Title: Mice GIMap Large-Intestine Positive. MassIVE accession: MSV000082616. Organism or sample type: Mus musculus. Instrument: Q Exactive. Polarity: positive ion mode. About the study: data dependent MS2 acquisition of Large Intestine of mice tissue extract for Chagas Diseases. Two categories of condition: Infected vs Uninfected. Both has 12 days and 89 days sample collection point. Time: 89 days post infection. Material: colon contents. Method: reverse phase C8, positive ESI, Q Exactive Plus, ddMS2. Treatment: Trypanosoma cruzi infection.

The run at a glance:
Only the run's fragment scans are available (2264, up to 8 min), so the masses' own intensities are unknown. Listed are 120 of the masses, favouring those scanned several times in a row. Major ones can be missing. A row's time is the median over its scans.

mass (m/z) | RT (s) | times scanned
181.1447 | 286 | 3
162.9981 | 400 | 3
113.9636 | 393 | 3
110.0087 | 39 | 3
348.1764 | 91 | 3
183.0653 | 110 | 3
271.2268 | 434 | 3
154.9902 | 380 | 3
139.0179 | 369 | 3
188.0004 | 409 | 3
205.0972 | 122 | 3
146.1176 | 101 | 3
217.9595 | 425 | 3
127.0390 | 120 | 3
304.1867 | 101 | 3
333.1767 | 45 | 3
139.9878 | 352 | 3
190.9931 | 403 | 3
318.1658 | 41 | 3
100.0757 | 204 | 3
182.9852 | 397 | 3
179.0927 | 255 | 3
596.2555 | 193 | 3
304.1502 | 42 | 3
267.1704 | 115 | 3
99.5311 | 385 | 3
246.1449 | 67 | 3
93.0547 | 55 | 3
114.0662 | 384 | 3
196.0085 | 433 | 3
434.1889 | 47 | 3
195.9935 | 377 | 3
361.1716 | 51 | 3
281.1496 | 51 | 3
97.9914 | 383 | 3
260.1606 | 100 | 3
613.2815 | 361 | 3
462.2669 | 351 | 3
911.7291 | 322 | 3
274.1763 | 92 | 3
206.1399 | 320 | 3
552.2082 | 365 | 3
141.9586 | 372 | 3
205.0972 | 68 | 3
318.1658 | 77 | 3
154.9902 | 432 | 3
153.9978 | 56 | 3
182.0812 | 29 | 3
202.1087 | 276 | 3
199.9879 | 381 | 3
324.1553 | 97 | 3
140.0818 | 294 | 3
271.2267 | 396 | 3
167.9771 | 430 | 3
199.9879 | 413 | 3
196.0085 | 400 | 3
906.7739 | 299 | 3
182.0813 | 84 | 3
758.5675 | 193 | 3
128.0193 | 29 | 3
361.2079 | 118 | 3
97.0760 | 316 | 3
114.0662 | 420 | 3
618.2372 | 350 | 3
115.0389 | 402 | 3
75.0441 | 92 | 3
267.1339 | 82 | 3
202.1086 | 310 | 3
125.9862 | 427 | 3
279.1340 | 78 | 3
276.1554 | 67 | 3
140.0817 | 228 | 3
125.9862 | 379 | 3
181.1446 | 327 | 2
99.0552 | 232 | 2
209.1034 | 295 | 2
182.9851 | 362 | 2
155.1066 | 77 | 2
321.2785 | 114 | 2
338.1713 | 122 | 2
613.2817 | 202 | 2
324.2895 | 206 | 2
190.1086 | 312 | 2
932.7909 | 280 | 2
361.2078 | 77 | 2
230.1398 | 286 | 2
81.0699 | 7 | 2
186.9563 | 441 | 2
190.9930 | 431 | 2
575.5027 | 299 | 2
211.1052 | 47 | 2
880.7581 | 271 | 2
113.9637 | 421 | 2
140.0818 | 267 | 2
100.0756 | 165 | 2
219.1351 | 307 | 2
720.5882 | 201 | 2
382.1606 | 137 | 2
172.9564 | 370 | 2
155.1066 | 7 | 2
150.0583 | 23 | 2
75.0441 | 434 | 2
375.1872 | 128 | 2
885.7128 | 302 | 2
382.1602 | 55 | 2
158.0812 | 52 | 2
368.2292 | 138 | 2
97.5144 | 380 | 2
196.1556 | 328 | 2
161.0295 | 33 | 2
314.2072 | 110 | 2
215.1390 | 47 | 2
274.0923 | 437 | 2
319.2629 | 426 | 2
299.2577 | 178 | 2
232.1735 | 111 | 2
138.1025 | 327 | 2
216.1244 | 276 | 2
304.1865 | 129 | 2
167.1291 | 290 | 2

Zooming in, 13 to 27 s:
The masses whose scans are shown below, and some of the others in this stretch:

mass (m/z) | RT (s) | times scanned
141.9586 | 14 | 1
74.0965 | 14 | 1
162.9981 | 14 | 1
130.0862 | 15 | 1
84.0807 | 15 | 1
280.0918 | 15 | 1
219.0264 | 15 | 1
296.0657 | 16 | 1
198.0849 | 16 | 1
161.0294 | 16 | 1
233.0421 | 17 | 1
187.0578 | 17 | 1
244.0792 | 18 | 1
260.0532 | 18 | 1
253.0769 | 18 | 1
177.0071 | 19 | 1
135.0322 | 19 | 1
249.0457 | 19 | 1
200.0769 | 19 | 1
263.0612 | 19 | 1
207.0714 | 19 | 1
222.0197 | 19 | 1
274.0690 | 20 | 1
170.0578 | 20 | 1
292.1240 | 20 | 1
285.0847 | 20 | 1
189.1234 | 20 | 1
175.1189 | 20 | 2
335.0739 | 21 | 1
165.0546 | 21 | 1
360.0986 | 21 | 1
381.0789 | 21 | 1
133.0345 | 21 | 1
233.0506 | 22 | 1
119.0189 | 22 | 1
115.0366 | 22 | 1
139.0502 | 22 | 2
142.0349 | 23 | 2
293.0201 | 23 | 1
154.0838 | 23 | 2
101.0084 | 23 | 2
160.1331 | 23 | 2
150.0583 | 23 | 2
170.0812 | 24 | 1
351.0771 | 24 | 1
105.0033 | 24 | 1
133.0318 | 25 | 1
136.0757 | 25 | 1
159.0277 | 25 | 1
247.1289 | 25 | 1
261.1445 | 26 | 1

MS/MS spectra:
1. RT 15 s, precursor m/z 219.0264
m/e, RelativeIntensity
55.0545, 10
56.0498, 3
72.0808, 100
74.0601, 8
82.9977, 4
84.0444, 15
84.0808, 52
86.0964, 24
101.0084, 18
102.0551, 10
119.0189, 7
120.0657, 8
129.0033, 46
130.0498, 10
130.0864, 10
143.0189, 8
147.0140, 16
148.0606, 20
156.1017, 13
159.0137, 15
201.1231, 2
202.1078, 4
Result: Small ions: 130.0498 C5H8NO3+, 102.0551 C4H8NO2+, 84.0444 C4H6NO+, 74.0601 C3H8NO+. Formula: undetermined. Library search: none.

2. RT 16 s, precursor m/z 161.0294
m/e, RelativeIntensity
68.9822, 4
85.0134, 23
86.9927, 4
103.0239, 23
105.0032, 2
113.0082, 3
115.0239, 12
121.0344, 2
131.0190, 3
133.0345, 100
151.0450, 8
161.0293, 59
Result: Reads as magnesium adduct ion (MgC4H9O5+). (p = 0.59)

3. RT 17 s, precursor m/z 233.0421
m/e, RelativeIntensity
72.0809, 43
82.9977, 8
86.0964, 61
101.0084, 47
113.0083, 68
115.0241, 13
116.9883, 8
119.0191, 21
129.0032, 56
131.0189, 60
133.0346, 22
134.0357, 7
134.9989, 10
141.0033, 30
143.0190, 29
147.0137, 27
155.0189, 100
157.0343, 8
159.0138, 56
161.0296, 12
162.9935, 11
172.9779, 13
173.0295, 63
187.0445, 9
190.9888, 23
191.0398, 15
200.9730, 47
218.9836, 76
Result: Small ions: 72.0809 C4H10N+. Formula: undetermined. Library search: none.

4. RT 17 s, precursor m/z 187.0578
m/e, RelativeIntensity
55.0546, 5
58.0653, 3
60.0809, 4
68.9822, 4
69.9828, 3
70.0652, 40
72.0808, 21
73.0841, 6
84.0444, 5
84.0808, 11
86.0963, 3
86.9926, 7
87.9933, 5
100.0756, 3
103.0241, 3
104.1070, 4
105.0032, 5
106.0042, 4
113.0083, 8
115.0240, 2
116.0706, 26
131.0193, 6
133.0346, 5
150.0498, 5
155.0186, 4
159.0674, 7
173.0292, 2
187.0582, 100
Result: Small ions: 84.0444 C4H6NO+, 55.0546 C4H7+. Formula: undetermined. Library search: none.

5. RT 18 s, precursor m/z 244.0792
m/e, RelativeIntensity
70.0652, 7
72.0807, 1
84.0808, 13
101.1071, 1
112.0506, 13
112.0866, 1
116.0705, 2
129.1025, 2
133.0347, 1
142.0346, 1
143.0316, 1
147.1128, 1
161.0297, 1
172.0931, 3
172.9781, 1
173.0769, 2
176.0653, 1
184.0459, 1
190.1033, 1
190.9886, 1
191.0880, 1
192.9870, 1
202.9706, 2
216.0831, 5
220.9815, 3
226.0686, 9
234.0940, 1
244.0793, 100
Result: C8H15NNaO6+; most likely C8H15NO6 as [M+Na]+. No structure assigned. A better scan would help confirm this. (p = 0.74).
Peaks: 70.0652 C4H8N+ (C4H7NaO6 lost) | 72.0807 C4H10N+ (C4H5NaO6 lost) | 84.0808 C5H10N+ (C3H5NaO6 lost) | 116.0705 C5H10NO2+ (C3H5NaO4 lost) | 142.0346 C2H8NO6+ (C6H7Na lost) | 143.0316 C4H8NaO4+ (C4H7NO2 lost) | 226.0686 C8H13NNaO5+ (H2O lost) | 244.0793 C8H15NNaO6+ precursor
Structure candidates for C8H15NO6 [M+Na]+, most likely first: N-Acetyl-D-Mannosamine, CC(=O)NC(C=O)C(O)C(O)C(O)CO 0.17 | N-acetylglucosamine, CC(=O)NC1C(O)OC(CO)C(O)C1O 0.09 | other 0.74

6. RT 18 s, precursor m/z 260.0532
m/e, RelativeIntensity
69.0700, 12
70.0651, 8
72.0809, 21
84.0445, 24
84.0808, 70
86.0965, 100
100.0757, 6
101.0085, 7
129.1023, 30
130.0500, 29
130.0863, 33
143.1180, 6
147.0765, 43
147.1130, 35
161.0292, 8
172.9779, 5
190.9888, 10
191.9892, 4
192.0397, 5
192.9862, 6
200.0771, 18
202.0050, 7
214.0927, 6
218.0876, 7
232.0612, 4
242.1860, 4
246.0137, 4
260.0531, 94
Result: Comes out with scan 5, and the two masses fit one molecule, C8H15NO6, as [M+Na]+ there and [M+K]+ here. From this scan alone: Tentative composition C6H15NO8P+. The call may need more than this one scan. (p = 0.55).
Peaks: 69.0700 C5H9+ (CH6NO8P lost) | 70.0651 C4H8N+ (C2H7O8P lost) | 72.0809 C4H10N+ (C2H5O8P lost) | 84.0445 C4H6NO+ | 84.0808 C5H10N+ (CH5O8P lost) | 86.0965 C5H12N+ (CH3O8P lost) | 100.0757 C5H10NO+ (CH5O7P lost) | 130.0500 C5H8NO3+ | 130.0863 C6H12NO2+ (H3O6P lost) | 260.0531 C6H15NO8P+ precursor
Structure candidates for C6H14NO8P [M+H]+, most likely first: glycero-3-phosphoserine, NC(COP(=O)(O)OCC(O)CO)C(=O)O 0.33 | other 0.67

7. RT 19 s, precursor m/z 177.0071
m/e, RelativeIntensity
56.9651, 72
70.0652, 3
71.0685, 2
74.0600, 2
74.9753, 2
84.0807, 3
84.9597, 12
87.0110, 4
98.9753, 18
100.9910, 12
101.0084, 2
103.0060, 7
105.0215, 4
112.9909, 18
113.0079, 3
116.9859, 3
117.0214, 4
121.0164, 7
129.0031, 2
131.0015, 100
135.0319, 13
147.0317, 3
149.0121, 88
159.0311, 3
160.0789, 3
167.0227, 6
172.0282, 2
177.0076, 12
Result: Reads as metal adduct ion. (p = 0.73)

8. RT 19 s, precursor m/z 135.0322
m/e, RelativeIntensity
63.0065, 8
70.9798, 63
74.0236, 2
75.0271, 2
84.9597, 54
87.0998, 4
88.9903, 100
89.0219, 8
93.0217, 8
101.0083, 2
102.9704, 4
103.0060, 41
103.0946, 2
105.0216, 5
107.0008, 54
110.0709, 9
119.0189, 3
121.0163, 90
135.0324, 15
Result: Reads as magnesium adduct ion (MgC3H11O2S+). (p = 0.71)

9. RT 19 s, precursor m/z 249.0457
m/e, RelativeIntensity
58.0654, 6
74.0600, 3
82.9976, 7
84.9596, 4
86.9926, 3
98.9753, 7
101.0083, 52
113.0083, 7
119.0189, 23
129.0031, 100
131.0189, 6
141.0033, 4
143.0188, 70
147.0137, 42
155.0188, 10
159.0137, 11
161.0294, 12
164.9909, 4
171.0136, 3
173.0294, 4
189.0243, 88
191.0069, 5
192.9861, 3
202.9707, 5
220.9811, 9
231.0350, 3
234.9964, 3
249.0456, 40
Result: Precursor loses C2H4O2 to 189.0243. Formula: undetermined. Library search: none.

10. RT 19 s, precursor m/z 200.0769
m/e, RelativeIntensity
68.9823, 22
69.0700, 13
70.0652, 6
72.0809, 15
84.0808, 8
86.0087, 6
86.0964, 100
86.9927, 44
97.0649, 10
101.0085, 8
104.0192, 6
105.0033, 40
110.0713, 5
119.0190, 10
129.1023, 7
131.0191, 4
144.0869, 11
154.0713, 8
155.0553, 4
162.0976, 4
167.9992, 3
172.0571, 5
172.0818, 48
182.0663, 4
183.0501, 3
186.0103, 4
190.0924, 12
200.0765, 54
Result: Precursor loses CO to 172.0818. Small ions: 129.1023 C6H13N2O+. Formula: undetermined. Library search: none.

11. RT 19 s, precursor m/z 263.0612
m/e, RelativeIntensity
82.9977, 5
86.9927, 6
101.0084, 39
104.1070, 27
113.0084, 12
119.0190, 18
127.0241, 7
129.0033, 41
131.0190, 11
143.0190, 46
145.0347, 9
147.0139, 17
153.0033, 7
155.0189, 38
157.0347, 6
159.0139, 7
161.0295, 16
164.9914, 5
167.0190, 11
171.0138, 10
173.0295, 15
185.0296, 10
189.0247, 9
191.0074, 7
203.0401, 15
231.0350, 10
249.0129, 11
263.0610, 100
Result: Precursor loses CH4O to 231.0350, C2H4O2 to 203.0401, C5H8O4 to 131.0190, C6H10O5 to 101.0084. Formula: undetermined. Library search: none.

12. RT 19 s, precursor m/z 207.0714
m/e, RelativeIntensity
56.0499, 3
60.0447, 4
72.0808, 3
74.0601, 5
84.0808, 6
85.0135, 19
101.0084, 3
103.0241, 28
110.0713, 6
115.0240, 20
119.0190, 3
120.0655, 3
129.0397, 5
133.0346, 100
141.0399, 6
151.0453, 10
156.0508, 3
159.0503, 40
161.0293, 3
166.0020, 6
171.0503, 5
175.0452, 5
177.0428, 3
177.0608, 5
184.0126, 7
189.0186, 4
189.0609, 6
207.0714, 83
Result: Formula: undetermined. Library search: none.

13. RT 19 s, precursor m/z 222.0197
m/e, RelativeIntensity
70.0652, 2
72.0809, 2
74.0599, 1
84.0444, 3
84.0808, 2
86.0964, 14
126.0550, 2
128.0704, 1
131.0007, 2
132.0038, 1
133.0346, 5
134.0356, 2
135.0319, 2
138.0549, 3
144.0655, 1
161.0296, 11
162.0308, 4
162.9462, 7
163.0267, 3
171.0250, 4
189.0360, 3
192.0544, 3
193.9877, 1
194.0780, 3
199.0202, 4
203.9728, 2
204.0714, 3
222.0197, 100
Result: Tentative composition C5H13KNO4S+. The call may need more than this one scan.

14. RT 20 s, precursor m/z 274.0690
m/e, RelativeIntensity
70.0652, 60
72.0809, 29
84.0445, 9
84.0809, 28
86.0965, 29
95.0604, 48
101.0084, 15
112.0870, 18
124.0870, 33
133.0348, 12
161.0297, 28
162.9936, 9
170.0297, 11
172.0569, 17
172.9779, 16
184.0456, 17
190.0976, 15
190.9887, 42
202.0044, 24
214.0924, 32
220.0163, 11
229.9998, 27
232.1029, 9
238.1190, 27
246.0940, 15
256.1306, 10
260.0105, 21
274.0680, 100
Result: Small ions: 124.0870 C6H10N3+, 112.0870 C5H10N3+, 95.0604 C5H7N2+, 86.0965 C5H12N+, 84.0809 C5H10N+, 84.0445 C4H6NO+, 72.0809 C4H10N+, 70.0652 C4H8N+. Formula: undetermined. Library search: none.

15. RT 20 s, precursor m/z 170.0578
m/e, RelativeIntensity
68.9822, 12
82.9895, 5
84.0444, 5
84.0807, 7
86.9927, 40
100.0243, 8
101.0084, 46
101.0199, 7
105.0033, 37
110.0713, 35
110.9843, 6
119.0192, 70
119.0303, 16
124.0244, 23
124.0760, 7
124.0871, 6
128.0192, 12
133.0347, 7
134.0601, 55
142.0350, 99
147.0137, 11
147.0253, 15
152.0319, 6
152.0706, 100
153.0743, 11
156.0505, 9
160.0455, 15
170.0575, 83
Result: Tentative composition C6H13KNO2+. Another ion of the same compound would help confirm this. Some main peaks are unassigned, so the spectrum may be mixed.

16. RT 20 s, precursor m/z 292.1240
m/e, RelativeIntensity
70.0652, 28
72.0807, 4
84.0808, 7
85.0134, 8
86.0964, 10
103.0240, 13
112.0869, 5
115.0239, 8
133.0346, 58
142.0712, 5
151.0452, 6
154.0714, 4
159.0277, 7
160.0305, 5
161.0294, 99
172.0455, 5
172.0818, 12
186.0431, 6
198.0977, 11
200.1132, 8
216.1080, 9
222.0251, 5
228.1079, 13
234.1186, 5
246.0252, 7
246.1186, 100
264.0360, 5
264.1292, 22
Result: Precursor loses CO to 264.1292, CH2O2 to 246.1186, CH2O2 + H2O to 228.1079. Small ions: 112.0869 C5H10N3+, 86.0964 C5H12N+, 84.0808 C5H10N+, 70.0652 C4H8N+. Formula: undetermined. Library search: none.

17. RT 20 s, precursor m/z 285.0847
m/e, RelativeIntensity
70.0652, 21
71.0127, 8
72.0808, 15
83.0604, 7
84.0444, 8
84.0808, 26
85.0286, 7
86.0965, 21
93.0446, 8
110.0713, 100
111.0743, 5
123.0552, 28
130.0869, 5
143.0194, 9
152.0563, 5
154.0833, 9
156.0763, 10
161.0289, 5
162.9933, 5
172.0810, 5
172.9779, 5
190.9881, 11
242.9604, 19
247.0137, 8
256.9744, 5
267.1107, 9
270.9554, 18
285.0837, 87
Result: Tentative composition C10H18KN2O5+. Another ion of the same compound would help confirm this.

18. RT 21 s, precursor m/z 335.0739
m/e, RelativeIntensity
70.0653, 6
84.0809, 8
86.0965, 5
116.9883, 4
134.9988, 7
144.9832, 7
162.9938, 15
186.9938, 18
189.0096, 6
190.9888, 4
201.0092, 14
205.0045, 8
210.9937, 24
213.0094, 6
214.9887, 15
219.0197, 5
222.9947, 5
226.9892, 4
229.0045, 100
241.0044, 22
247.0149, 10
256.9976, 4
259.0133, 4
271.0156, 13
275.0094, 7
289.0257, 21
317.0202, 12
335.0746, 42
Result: Small ions: 84.0809 C5H10N+, 70.0653 C4H8N+. Formula: undetermined. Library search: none.

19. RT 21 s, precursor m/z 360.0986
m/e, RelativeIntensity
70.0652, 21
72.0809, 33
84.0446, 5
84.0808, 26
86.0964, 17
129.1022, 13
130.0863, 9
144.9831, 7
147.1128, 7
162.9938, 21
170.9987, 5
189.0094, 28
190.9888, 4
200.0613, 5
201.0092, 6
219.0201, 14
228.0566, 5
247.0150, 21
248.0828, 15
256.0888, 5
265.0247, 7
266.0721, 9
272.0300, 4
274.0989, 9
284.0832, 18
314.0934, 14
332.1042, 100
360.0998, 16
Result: Reads as metal adduct ion. (p = 0.57)

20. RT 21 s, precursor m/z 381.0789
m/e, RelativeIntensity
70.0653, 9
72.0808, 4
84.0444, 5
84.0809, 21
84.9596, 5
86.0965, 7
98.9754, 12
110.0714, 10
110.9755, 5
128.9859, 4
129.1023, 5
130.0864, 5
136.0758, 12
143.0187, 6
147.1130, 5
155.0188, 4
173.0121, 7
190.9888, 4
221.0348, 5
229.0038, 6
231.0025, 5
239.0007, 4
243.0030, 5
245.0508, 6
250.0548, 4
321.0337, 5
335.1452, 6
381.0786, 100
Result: Small ions: 147.1130 C6H15N2O2+, 136.0758 C8H10NO+, 130.0864 C6H12NO2+, 129.1023 C6H13N2O+, 110.0714 C5H8N3+, 86.0965 C5H12N+, 84.0809 C5H10N+, 84.0444 C4H6NO+, 72.0808 C4H10N+, 70.0653 C4H8N+. Formula: undetermined. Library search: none.

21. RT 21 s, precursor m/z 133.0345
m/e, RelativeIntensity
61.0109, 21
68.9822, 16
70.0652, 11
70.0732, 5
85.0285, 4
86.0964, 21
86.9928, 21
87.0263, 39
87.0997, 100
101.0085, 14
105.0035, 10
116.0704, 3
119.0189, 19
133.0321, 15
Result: Precursor loses CH4O to 101.0085, C2H6O to 86.9928. Formula: undetermined. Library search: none.

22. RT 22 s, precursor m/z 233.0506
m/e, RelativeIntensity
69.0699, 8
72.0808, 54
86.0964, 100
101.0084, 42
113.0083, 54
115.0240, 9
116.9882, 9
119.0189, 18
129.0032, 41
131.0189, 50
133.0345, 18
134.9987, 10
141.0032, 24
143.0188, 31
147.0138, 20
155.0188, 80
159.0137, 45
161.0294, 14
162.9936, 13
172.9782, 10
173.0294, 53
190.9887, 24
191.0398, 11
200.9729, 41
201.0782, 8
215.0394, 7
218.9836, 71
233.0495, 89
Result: Precursor loses C2H2O to 191.0398, C2H4O2 to 173.0294, C5H8O4 to 101.0084. Formula: undetermined. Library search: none.

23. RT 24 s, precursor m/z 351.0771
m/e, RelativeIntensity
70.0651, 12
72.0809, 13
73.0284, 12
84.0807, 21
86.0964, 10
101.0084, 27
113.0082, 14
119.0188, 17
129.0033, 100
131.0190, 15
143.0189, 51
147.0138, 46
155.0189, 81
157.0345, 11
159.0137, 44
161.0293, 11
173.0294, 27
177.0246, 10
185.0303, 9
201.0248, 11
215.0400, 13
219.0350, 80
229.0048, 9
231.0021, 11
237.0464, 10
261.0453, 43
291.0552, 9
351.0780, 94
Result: Precursor loses C5H8O4 to 219.0350. Small ions: 86.0964 C5H12N+, 84.0807 C5H10N+, 73.0284 C3H5O2+, 72.0809 C4H10N+, 70.0651 C4H8N+. Formula: undetermined. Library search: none.

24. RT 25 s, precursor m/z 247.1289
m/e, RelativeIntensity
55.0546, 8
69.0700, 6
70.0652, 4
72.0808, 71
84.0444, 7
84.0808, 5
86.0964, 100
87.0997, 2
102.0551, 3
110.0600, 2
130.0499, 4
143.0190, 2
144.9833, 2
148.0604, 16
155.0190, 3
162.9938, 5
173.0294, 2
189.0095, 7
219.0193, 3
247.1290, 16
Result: [M+H]+ of C10H18N2O5; probably Val-Glu, CC(C)C(N)C(=O)NC(CCC(=O)O)C(=O)O or a near isomer. (p = 0.71). Class: Carboxylic acids and derivatives.
Peaks: 55.0546 C4H7+ (C6H12N2O5 lost) | 69.0700 C5H9+ (C5H10N2O5 lost) | 72.0808 C4H10N+ (C6H9NO5 lost) | 84.0444 C4H6NO+ (C6H13NO4 lost) | 84.0808 C5H10N+ (C5H9NO5 lost) | 86.0964 C5H12N+ (C5H7NO5 lost) | 130.0499 C5H8NO3+ (C5H11NO2 lost) | 148.0604 C5H10NO4+ (C5H9NO lost) | 247.1290 C10H19N2O5+ precursor

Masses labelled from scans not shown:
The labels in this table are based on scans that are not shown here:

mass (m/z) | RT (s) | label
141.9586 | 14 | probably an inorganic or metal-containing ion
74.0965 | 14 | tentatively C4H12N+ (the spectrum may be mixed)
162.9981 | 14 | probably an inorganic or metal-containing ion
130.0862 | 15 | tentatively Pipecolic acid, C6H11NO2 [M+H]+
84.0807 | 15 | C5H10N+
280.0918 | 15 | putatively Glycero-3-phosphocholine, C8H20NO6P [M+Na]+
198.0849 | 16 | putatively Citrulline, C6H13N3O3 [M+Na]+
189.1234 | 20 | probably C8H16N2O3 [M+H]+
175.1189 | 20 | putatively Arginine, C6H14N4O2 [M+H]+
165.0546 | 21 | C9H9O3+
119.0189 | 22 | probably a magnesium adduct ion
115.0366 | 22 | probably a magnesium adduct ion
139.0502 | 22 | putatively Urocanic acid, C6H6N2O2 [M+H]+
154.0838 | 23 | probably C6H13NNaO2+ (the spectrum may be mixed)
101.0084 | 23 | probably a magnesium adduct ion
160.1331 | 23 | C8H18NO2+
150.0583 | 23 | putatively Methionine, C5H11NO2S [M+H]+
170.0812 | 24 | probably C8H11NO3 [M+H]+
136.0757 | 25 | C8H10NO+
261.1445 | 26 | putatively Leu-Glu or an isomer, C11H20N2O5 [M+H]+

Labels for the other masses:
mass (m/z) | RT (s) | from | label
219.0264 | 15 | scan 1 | unassigned
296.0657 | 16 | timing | probably [M+K]+ of the molecule that gives 280.0918 (putatively Glycero-3-phosphocholine)
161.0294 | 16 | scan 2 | probably a magnesium adduct ion
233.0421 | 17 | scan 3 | unassigned
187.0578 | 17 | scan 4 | unassigned
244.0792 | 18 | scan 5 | probably C8H15NO6 [M+Na]+
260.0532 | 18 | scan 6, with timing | tentatively C6H15NO8P+, though it may just be [M+K]+ of the molecule that gives 244.0792 (C8H15NO6)
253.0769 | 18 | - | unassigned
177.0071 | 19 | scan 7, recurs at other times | probably a metal adduct ion (perhaps background, or a peak's tail)
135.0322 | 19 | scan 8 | probably a magnesium adduct ion
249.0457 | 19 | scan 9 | unassigned
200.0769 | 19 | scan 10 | unassigned
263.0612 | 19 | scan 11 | unassigned
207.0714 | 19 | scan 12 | unassigned
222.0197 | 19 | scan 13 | tentatively C5H13KNO4S+
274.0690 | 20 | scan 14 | unassigned
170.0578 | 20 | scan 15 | tentatively C6H13KNO2+ (the spectrum may be mixed)
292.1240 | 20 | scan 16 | unassigned
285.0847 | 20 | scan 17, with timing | probably [M+K]+ of the molecule that gives 247.1289 (likely Val-Glu or an isomer)
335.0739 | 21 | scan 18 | unassigned
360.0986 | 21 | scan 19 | probably a metal adduct ion
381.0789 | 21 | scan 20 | unassigned
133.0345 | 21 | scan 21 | unassigned
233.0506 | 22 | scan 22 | unassigned
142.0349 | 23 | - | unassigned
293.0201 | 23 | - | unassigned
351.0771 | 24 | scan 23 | unassigned
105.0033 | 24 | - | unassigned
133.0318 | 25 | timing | probably [M+H-NH3]+ of the molecule that gives 150.0583 (putatively Methionine)
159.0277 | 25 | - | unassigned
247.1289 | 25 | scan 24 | likely Val-Glu or an isomer, C10H18N2O5 [M+H]+

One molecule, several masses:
- At 15 s, 2 masses probably come from one molecule, putatively Glycero-3-phosphocholine (C8H20NO6P): 280.0918 [M+Na]+ and 296.0657 [M+K]+.
- At 23 s, 2 masses probably come from one molecule, putatively Methionine (C5H11NO2S): 150.0583 [M+H]+ and 133.0318 [M+H-NH3]+.
- At 25 s, 2 masses probably come from one molecule, likely Val-Glu or an isomer (C10H18N2O5): 247.1289 [M+H]+ and 285.0847 [M+K]+.